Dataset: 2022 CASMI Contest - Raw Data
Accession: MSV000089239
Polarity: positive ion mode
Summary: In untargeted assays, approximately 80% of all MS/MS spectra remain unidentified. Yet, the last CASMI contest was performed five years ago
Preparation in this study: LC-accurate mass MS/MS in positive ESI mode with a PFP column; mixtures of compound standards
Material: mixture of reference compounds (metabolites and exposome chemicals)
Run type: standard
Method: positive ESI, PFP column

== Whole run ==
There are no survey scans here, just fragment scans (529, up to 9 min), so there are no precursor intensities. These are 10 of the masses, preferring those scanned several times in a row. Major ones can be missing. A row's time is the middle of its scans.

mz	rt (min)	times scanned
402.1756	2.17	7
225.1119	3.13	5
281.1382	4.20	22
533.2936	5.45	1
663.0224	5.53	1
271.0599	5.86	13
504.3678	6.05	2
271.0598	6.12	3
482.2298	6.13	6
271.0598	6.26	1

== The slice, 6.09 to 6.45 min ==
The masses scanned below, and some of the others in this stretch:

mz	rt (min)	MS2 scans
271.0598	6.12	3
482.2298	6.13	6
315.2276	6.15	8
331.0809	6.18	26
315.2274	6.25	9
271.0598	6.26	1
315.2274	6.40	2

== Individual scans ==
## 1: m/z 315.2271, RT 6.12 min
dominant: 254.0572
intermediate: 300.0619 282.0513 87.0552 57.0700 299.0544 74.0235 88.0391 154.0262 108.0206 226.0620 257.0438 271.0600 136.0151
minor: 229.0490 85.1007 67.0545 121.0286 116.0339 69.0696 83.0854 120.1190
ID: Composition C16H31N2O4+; not identified further. Much of the strong signal is not assigned to this ion.

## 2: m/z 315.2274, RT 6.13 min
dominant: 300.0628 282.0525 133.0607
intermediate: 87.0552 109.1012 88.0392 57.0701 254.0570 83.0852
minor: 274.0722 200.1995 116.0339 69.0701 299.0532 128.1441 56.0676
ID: Composition C16H31N2O4+; not identified further.

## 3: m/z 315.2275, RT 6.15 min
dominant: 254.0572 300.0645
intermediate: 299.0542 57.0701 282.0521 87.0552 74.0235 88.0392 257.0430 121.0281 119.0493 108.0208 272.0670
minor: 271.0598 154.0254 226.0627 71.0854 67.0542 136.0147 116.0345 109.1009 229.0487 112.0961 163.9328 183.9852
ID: Composition C16H31N2O4+; not identified further. Much of the strong signal is not assigned to this ion.

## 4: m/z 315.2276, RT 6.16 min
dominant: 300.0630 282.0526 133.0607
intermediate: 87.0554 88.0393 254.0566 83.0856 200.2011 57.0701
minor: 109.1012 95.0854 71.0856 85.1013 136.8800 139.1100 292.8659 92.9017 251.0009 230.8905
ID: Composition C16H31N2O4+; not identified further. Much of the strong signal is not assigned to this ion.

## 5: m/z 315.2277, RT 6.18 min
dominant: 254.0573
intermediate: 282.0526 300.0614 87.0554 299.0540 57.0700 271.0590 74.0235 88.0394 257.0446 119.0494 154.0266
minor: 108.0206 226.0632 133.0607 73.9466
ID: Composition C16H31N2O4+; not identified further. Much of the strong signal is not assigned to this ion.

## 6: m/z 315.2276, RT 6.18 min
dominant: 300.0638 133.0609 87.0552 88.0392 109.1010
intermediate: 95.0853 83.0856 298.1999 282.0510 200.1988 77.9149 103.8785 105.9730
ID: Composition C16H31N2O4+; not identified further.
Fragment ions:
83.0856: C6H11+
87.0552: C3H7N2O+
88.0392: C3H6NO2+
95.0853: C7H11+
109.1010: C8H13+
133.0609: C4H9N2O3+

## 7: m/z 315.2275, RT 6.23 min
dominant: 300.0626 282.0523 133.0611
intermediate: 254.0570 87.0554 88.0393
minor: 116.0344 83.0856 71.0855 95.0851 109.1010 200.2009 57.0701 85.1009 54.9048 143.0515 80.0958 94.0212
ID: Composition C16H31N2O4+; not identified further. Much of the strong signal is not assigned to this ion.

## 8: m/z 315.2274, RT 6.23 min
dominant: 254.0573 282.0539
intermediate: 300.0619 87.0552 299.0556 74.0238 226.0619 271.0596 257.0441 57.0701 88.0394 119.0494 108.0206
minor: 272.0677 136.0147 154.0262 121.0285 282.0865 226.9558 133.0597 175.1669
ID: Composition C16H31N2O4+; not identified further. Much of the strong signal is not assigned to this ion.

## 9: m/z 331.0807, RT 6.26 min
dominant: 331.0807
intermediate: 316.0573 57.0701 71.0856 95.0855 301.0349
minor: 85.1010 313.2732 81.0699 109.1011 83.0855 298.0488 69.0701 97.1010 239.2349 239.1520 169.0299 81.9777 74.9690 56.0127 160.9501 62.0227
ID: Composition C17H15O7+; not identified further.

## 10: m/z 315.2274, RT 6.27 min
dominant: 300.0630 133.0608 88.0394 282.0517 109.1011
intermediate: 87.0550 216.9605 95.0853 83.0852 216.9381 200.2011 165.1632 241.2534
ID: Composition C16H31N2O4+; not identified further. Likely class: Carboxylic acids and derivatives.
Fragment ions:
83.0852: C6H11+
87.0550: C3H7N2O+
88.0394: C3H6NO2+
95.0853: C7H11+
109.1011: C8H13+
133.0608: C4H9N2O3+
165.1632: C12H21+
200.2011: C12H26NO+

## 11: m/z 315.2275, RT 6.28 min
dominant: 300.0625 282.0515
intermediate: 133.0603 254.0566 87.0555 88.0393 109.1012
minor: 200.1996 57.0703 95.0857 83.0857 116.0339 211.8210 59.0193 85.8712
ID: Composition C16H31N2O4+; not identified further. Much of the strong signal is not assigned to this ion.

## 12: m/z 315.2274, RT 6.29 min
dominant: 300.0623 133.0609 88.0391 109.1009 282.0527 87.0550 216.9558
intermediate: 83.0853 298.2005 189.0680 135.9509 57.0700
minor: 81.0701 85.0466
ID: Composition C16H31N2O4+; not identified further.
Fragment ions:
57.0700: C4H9+
81.0701: C6H9+
83.0853: C6H11+
87.0550: C3H7N2O+
88.0391: C3H6NO2+
109.1009: C8H13+
133.0609: C4H9N2O3+
298.2005: C16H28NO4+

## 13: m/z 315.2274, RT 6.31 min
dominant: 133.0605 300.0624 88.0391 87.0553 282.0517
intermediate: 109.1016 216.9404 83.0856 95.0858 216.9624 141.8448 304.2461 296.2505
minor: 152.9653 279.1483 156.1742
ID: Likely formula C16H30N2O4 ([M+H]+, ion C16H31N2O4+).
Fragment ions:
83.0856: C6H11+
87.0553: C3H7N2O+
88.0391: C3H6NO2+
95.0858: C7H11+
109.1016: C8H13+
133.0605: C4H9N2O3+
156.1742: C10H22N+

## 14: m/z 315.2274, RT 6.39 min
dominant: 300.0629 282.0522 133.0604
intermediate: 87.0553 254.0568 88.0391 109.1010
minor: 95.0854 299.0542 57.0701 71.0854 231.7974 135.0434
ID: Composition C16H31N2O4+; not identified further.

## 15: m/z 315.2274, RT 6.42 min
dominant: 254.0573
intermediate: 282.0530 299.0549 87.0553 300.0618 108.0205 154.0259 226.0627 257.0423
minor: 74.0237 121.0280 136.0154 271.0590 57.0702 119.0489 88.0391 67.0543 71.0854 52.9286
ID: Composition C16H31N2O4+; not identified further. Much of the strong signal is not assigned to this ion.

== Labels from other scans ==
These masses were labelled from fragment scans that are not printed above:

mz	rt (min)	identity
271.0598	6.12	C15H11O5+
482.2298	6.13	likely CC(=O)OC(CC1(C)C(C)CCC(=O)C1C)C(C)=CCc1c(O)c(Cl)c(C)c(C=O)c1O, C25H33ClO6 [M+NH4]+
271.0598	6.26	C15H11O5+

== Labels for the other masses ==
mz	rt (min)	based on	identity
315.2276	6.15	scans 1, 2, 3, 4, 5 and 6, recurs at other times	probably C16H31N2O4+ (the spectrum may be mixed) (perhaps background, or a peak's tail)
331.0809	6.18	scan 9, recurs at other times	probably C17H15O7+ (perhaps background, or a peak's tail)
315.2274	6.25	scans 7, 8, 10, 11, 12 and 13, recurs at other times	probably C16H30N2O4 [M+H]+ (perhaps background, or a peak's tail)
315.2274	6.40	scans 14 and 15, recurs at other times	probably C16H31N2O4+ (perhaps background, or a peak's tail)